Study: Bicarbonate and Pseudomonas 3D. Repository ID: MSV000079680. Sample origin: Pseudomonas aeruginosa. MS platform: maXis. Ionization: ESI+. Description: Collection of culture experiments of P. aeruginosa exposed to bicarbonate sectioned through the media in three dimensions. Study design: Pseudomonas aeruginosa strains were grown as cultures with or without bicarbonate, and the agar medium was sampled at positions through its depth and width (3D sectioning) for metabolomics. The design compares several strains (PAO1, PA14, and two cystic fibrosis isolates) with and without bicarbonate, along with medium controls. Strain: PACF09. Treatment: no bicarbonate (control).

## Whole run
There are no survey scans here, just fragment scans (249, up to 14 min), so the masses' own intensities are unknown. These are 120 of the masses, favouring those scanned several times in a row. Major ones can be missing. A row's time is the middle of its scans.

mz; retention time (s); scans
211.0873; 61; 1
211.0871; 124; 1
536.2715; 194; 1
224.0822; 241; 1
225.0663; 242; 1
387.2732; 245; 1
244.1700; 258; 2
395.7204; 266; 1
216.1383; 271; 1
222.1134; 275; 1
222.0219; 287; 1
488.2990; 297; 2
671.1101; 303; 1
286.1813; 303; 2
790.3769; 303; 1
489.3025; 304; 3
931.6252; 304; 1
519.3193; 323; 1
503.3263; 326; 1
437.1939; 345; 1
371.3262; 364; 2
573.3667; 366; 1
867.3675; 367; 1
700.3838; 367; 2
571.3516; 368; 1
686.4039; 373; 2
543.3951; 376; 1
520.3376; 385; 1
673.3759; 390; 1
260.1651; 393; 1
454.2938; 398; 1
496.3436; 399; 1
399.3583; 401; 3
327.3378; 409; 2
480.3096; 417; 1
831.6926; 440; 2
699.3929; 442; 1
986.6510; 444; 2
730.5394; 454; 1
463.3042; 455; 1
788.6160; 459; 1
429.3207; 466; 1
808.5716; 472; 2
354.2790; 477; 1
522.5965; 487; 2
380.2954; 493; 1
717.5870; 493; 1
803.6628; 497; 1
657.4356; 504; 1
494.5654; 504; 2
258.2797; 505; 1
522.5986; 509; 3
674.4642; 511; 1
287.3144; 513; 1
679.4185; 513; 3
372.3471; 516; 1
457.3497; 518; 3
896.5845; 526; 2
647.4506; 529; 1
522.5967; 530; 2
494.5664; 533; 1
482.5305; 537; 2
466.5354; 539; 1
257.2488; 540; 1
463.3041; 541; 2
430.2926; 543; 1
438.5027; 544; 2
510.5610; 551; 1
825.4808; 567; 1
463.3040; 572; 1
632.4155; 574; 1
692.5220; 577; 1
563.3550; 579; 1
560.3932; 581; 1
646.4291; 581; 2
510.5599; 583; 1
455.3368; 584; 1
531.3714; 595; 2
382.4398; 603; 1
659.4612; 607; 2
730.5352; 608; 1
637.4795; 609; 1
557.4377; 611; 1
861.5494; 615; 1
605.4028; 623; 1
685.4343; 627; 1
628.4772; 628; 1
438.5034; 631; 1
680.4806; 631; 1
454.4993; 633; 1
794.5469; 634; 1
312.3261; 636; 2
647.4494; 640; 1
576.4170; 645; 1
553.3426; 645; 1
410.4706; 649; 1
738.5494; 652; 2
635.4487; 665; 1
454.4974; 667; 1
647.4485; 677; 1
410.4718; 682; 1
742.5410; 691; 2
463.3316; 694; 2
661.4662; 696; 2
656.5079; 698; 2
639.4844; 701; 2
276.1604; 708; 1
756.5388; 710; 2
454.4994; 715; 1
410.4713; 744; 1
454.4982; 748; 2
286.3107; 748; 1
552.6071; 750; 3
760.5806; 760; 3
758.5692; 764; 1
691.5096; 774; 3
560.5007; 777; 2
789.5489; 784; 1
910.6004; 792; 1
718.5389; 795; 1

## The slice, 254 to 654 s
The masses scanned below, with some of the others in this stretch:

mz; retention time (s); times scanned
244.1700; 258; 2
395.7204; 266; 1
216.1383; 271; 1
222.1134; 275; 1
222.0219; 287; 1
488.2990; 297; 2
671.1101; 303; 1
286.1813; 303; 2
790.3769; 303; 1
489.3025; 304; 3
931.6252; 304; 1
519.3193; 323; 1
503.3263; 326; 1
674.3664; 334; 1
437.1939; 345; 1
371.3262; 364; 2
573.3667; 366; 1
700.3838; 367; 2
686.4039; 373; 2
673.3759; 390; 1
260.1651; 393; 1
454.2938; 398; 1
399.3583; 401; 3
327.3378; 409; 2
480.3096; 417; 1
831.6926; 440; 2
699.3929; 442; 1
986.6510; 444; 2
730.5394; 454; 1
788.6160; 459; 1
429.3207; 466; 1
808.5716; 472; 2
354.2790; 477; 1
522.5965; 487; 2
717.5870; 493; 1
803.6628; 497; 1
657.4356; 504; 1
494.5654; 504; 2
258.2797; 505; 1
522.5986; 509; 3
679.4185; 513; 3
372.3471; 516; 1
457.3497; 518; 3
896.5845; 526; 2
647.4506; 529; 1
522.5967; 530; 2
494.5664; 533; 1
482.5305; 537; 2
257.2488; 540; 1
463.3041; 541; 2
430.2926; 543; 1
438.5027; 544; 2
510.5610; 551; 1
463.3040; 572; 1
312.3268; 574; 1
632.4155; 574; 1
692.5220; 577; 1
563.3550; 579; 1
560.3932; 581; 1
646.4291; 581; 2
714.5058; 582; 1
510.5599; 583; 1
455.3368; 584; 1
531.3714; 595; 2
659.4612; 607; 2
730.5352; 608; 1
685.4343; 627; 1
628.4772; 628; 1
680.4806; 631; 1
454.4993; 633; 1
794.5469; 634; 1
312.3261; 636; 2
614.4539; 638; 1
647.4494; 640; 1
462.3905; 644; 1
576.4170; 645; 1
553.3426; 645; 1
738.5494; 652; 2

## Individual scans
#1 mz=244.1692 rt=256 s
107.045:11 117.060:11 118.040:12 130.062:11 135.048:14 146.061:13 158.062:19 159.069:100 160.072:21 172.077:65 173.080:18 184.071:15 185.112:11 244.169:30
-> Likely formula C16H21NO ([M+H]+, ion C16H22NO+).

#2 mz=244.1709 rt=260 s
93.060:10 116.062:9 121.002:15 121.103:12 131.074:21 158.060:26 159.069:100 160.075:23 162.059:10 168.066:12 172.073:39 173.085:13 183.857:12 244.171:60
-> Likely formula C16H21NO ([M+H]+, ion C16H22NO+). Confidence 0.89.
Ranked candidates for C16H21NO [M+H]+: HHQ, CCCCCCCc1cc(=O)c2ccccc2[nH]1 5%; 2-(5-methylhexyl)-1H-quinolin-4-one, CC(C)CCCCc1cc(=O)c2ccccc2[nH]1 5%; something else 90%
Fragment ions: m/z 244.171 C16H22NO+ precursor; m/z 160.075 C10H10NO+ (loss of C6H12); m/z 159.069 C10H9NO+•; m/z 158.060 C10H8NO+ (loss of C6H14)

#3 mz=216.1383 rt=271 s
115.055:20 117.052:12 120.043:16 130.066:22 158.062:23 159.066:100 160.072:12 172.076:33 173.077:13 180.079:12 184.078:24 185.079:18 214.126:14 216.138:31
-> Likely formula C14H17NO ([M+H]+, ion C14H18NO+). Confidence 0.91. Class: Quinolines and derivatives.
Ranked candidates for C14H17NO [M+H]+: Pseudane V, CCCCCc1cc(=O)c2ccccc2[nH]1 10%; 2-isopentylquinoline-4-one, CC(C)CCc1cc(=O)c2ccccc2[nH]1 3%; something else 87%
Fragment ions: m/z 216.138 C14H18NO+ precursor; m/z 172.076 C11H10NO+ (loss of C3H8); m/z 159.066 C10H9NO+•; m/z 130.066 C9H8N+ (loss of C5H10O); m/z 120.043 C7H6NO+ (loss of C7H12); m/z 115.055 C9H7+

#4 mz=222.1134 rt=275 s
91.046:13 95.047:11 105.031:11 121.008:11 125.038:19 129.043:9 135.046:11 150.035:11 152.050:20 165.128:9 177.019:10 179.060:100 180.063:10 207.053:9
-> Tentative composition C12H16NO3+. Some main peaks are unassigned, so the spectrum may be mixed.

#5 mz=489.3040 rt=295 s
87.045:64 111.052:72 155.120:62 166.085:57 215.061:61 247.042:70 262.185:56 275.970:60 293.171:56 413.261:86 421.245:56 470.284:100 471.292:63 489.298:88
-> Tentative composition C26H43NNaO6+. The selected precursor is its M+1 isotope peak.

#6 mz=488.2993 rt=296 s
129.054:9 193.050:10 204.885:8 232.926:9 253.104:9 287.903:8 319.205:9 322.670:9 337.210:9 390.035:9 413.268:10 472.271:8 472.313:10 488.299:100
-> Tentative composition C26H43NNaO6+. This scan alone may not settle the call.

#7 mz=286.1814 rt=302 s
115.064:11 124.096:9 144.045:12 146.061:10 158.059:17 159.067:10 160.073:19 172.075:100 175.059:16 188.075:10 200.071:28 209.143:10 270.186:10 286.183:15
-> Likely formula C18H23NO2 ([M+H]+, ion C18H24NO2+). Confidence 0.82.
Ranked candidates for C18H23NO2 [M+H]+: 1-hydroxy-2-(non-1-en-1-yl)quinolin-4-one, CCCCCCCC=Cc1cc(=O)c2ccccc2n1O 6%; CC(=O)CCCCCCCc1cc(=O)c2ccccc2[nH]1 5%; something else 89%
Fragment ions: m/z 286.183 C18H24NO2+ precursor; m/z 200.071 C12H10NO2+ (loss of C6H14); m/z 172.075 C11H10NO+; m/z 159.067 C10H9NO+•; m/z 158.059 C10H8NO+; m/z 144.045 C9H6NO+

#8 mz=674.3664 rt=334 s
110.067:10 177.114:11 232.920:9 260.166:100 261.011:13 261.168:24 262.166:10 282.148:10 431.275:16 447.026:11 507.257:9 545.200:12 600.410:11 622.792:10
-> Formula candidates: C33H57NO11P+, score 0.19.

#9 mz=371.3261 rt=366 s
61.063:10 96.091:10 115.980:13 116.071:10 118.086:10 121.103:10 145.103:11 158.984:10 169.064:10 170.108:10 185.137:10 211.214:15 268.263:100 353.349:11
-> Ion formula C21H43N2O3+; adduct and structure open. This scan alone may not settle the call. Confidence 0.97.
Fragment ions: m/z 268.263 C17H34NO+; m/z 118.086 C5H12NO2+; m/z 116.071 C5H10NO2+

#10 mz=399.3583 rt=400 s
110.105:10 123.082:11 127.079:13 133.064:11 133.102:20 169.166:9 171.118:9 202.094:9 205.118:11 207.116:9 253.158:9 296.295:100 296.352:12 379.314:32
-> Tentative composition C23H47N2O3+. Confidence 0.68. Class: Carboxylic acids and derivatives.
Ranked candidates for C23H46N2O3 [M+H]+: pendecamaine, CCCCCCCCCCCCCCCC(=O)NCCC[N+](C)(C)CC(=O)[O-] 50%; something else 50%
Fragment ions: m/z 296.295 C19H38NO+; m/z 133.102 C10H13+; m/z 133.064 C9H9O+; m/z 123.082 C8H11O+

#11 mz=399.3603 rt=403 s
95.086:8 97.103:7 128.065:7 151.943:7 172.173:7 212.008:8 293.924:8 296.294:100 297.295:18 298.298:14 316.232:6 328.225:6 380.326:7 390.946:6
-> Likely formula C23H46N2O3 ([M+H]+, ion C23H47N2O3+). Confidence 0.90. Class: Carboxylic acids and derivatives.
Ranked candidates for C23H46N2O3 [M+H]+: pendecamaine, CCCCCCCCCCCCCCCC(=O)NCCC[N+](C)(C)CC(=O)[O-] 50%; something else 50%
Fragment ions: m/z 296.294 C19H38NO+; m/z 95.086 C7H11+

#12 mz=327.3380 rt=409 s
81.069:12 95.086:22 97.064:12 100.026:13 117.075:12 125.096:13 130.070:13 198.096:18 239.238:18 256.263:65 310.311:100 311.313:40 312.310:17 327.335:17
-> Likely formula C20H42N2O ([M+H]+, ion C20H43N2O+). Some main peaks are unassigned, so the spectrum may be mixed.

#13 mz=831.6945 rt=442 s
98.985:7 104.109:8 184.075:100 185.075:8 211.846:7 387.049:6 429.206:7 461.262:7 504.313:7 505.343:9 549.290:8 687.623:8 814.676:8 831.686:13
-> Tentative composition C47H96N2O7P+. Confidence 0.74. Class: Glycerophospholipids.
Fragment ions: m/z 505.343 C25H50N2O6P+; m/z 184.075 C12H10NO+; m/z 98.985 H4O4P+

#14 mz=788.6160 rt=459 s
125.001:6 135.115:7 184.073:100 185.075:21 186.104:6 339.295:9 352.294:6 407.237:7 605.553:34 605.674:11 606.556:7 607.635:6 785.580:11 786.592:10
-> Ion formula C44H87NO8P+; adduct and structure open. Confidence 0.98. Class: Glycerophospholipids.
Fragment ions: m/z 607.635 C41H83O2+; m/z 352.294 C18H43NO3P+; m/z 184.073 C5H15NO4P+

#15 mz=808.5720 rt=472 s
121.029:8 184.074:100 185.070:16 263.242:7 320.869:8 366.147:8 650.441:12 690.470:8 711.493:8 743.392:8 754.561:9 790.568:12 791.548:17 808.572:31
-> Likely formula C42H82NO11P ([M+H]+, ion C42H83NO11P+). Confidence 0.74. Class: Glycerophospholipids.
Ranked candidates: CCCCCCCCCCCCCCCC(=O)OCC(COP(=O)([O-])OCC[N+](C)(C)C)OC(=O)CCCCCCCC1OOC(CCCCCCCC)O1 as [M+H]+ 38%; CCCCCCCCCCCCCCCC(=O)OCC(COP(=O)(O)OCC[N+](C)(C)C)OC(=O)CCCCCCCC1OOOC1CCCCCCCC as [M]+ 8%; something else 54%
Fragment ions: m/z 808.572 C42H83NO11P+ precursor; m/z 791.548 C42H80O11P+ (loss of NH3); m/z 754.561 C39H81NO10P+ (loss of C3H2O); m/z 711.493 C40H72O8P+; m/z 690.470 C36H69NO9P+; m/z 650.441 C33H65NO9P+; m/z 121.029 C7H5O2+

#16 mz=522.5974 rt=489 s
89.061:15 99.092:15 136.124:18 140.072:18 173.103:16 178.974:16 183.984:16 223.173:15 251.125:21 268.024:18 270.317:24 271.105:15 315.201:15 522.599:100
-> Tentative composition C36H76N+. Some main peaks are unassigned, so the spectrum may be mixed.

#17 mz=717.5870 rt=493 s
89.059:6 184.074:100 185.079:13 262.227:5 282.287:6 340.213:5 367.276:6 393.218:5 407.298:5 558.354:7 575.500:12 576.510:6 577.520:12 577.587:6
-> Fragments are those of a sphingomyelin. Mass fits SM 35:1;O2, C40H81N2O6P, as [M+H]+.
Fragment ions: m/z 576.510 C33H71NO4P+

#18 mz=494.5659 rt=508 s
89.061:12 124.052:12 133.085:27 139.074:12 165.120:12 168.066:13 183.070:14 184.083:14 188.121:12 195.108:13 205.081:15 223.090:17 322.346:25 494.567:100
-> Tentative composition C34H72N+. Some main peaks are unassigned, so the spectrum may be mixed.

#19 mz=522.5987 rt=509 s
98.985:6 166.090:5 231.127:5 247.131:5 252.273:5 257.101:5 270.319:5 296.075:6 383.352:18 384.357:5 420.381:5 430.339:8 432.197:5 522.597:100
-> Tentative composition C36H76N+. This scan alone may not settle the call.

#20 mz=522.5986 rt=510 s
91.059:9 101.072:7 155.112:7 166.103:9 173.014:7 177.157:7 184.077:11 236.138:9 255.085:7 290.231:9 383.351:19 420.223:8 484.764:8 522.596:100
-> Tentative composition C36H76N+. This scan alone may not settle the call.

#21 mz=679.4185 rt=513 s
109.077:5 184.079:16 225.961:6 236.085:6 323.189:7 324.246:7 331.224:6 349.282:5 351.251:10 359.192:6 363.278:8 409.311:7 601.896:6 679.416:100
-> Tentative composition C39H60NaO8+. This ion alone may not settle the call.

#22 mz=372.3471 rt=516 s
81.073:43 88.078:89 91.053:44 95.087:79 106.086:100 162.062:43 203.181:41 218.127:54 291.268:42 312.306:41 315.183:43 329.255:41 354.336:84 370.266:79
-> Ion formula C22H46NO3+; adduct and structure open. Some main peaks are unassigned, so the spectrum may be mixed.

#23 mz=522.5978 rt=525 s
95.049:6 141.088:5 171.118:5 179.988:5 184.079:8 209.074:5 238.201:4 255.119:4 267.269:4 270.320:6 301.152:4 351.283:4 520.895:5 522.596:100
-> Tentative composition C36H76N+.

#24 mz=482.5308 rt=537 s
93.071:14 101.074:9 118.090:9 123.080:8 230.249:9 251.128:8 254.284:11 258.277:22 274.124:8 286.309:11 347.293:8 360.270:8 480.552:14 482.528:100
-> Not annotated.

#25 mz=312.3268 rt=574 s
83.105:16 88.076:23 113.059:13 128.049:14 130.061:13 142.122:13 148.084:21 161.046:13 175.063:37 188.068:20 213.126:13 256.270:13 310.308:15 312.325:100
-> Tentative composition C20H42NO+. This spectrum alone may not be enough to confirm it. Some main peaks are unassigned, so the spectrum may be mixed.

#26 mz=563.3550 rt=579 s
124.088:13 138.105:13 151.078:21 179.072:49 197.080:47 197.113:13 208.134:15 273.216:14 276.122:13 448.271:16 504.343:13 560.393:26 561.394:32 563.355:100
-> Unassigned.

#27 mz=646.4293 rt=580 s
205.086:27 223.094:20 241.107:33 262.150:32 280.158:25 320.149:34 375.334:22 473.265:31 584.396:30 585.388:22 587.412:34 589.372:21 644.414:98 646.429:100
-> No confident match or formula.

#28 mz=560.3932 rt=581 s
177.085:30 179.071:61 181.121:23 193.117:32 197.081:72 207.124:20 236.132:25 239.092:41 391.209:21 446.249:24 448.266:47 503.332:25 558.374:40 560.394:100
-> No confident match or formula.

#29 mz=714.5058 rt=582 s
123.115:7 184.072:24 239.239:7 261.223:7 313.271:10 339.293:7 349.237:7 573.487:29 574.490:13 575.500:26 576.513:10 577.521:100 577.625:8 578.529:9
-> Ion formula C39H73NO8P+; adduct and structure open. Confidence 0.95. Class: Glycerophospholipids.
Fragment ions: m/z 577.521 C37H69O4+; m/z 575.500 C37H67O4+; m/z 573.487 C37H65O4+; m/z 349.237 C21H33O4+; m/z 313.271 C19H37O3+; m/z 184.072 C5H15NO4P+

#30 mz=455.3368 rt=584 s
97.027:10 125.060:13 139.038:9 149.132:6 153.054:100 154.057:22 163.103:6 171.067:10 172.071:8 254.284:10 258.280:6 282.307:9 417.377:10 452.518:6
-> Tentative composition C26H47O6+. This ion alone may not settle the call. Confidence 0.70.
Fragment ions: m/z 153.054 C8H9O3+; m/z 149.132 C11H17+; m/z 139.038 C7H7O3+; m/z 125.060 C7H9O2+; m/z 97.027 C5H5O2+

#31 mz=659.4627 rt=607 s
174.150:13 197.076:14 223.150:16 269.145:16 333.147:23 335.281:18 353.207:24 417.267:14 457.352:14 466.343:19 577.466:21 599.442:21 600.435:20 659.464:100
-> Tentative composition C36H64N2NaO7+. This spectrum alone may not be enough to confirm it. Confidence 0.64.
Fragment ions: m/z 659.464 C36H64N2NaO7+ precursor; m/z 600.435 C35H61NaO6+•; m/z 466.343 C29H47NaO3+•; m/z 269.145 C11H22N2NaO4+; m/z 197.076 C5H13N2O6+

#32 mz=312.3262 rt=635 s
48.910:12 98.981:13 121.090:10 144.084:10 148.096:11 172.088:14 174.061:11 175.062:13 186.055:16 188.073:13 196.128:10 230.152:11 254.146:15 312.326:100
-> Tentative composition C20H42NO+. This scan alone may not settle the call. Some main peaks are unassigned, so the spectrum may be mixed.

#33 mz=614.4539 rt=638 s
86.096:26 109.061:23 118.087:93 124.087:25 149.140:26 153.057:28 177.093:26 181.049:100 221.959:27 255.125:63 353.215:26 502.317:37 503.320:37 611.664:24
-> Low-mass fragments fit 149.140 C5H17N4O+, 118.087 C5H12NO2+, 86.096 C5H12N+. Often a marker: 86.096 (leucine or isoleucine immonium); isomers are possible.

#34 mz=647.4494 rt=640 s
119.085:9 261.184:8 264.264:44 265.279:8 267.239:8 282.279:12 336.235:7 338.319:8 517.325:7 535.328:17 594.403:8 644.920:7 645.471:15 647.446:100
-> Low-mass fragments fit 119.085 C9H11+.

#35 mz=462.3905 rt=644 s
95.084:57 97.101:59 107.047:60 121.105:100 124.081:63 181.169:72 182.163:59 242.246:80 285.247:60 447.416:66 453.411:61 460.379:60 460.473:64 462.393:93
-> Tentative composition C27H53NNaO3+. This ion alone may not settle the call. Some main peaks are unassigned, so the spectrum may be mixed.

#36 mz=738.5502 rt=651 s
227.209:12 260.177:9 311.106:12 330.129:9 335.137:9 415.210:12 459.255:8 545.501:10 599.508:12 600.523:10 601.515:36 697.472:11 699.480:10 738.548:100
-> Likely the lipid HexCer 34:1;O3 (C40H77NO9, [M+Na]+). This ion alone may not settle the call. Confidence 0.74.
Fragment ions: m/z 738.548 C40H77NNaO9+ precursor; m/z 600.523 C35H70NO6+; m/z 260.177 C17H24O2+•

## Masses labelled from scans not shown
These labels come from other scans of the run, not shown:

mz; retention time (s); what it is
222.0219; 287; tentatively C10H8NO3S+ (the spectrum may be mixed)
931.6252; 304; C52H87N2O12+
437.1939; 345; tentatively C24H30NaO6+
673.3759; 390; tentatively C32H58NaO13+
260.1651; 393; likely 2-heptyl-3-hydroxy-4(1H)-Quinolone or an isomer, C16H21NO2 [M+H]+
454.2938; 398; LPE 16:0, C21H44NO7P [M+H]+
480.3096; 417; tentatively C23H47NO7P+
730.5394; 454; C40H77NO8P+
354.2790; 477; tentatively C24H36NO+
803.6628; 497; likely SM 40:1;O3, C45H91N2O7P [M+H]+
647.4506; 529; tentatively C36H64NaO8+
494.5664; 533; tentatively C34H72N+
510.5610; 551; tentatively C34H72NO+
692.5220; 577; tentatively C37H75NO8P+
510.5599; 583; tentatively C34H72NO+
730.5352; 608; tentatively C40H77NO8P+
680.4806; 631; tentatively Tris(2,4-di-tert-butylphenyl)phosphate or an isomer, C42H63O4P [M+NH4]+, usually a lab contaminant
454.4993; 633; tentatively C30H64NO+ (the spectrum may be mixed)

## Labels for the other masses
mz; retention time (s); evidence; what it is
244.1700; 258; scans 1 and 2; probably C16H21NO [M+H]+
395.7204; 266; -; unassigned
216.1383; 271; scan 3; probably C14H17NO [M+H]+
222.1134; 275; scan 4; tentatively C12H16NO3+ (the spectrum may be mixed)
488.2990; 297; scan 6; tentatively C26H43NNaO6+
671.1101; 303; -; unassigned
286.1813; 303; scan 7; probably C18H23NO2 [M+H]+
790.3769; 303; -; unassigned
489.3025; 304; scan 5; perhaps an isotope peak of C26H43NNaO6+
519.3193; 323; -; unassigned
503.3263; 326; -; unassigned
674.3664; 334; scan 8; unassigned
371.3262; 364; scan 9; probably C21H43N2O3+
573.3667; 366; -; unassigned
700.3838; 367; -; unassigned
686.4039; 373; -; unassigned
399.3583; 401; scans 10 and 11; probably C23H46N2O3 [M+H]+
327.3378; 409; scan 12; probably C20H42N2O [M+H]+ (the spectrum may be mixed)
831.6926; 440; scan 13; tentatively C47H96N2O7P+
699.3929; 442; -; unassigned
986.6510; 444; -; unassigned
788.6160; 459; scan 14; C44H87NO8P+
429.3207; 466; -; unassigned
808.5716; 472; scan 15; probably C42H82NO11P [M+H]+
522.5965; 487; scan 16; tentatively C36H76N+ (the spectrum may be mixed)
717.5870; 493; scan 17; SM 35:1;O2, C40H81N2O6P [M+H]+
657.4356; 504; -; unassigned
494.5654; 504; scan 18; tentatively C34H72N+ (the spectrum may be mixed)
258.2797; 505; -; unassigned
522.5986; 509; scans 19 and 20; tentatively C36H76N+
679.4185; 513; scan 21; tentatively C39H60NaO8+
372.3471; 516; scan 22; probably C22H46NO3+ (the spectrum may be mixed)
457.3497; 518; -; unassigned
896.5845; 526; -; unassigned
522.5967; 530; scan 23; tentatively C36H76N+
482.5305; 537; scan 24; unassigned
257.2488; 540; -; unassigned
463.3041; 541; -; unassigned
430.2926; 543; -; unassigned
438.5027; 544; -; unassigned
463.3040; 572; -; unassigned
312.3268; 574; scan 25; tentatively C20H42NO+ (the spectrum may be mixed)
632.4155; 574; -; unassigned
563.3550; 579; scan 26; unassigned
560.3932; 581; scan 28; unassigned
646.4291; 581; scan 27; unassigned
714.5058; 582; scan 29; C39H73NO8P+
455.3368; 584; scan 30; tentatively C26H47O6+
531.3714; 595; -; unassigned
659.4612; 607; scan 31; tentatively C36H64N2NaO7+
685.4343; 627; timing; probably [M+Na]+ of the molecule that gives 680.4806 (tentatively Tris(2,4-di-tert-butylphenyl)phosphate or an isomer), usually a lab contaminant
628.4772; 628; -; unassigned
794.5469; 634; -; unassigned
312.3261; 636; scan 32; tentatively C20H42NO+ (the spectrum may be mixed)
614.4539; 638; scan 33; unassigned
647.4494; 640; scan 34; unassigned
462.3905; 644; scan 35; tentatively C27H53NNaO3+ (the spectrum may be mixed)
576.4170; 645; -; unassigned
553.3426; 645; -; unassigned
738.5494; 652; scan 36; likely HexCer 34:1;O3, C40H77NO9 [M+Na]+

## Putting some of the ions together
- At 631 s, 2 masses probably come from one molecule, tentatively Tris(2,4-di-tert-butylphenyl)phosphate or an isomer (C42H63O4P), usually a lab contaminant: 680.4806 [M+NH4]+ and 685.4343 [M+Na]+.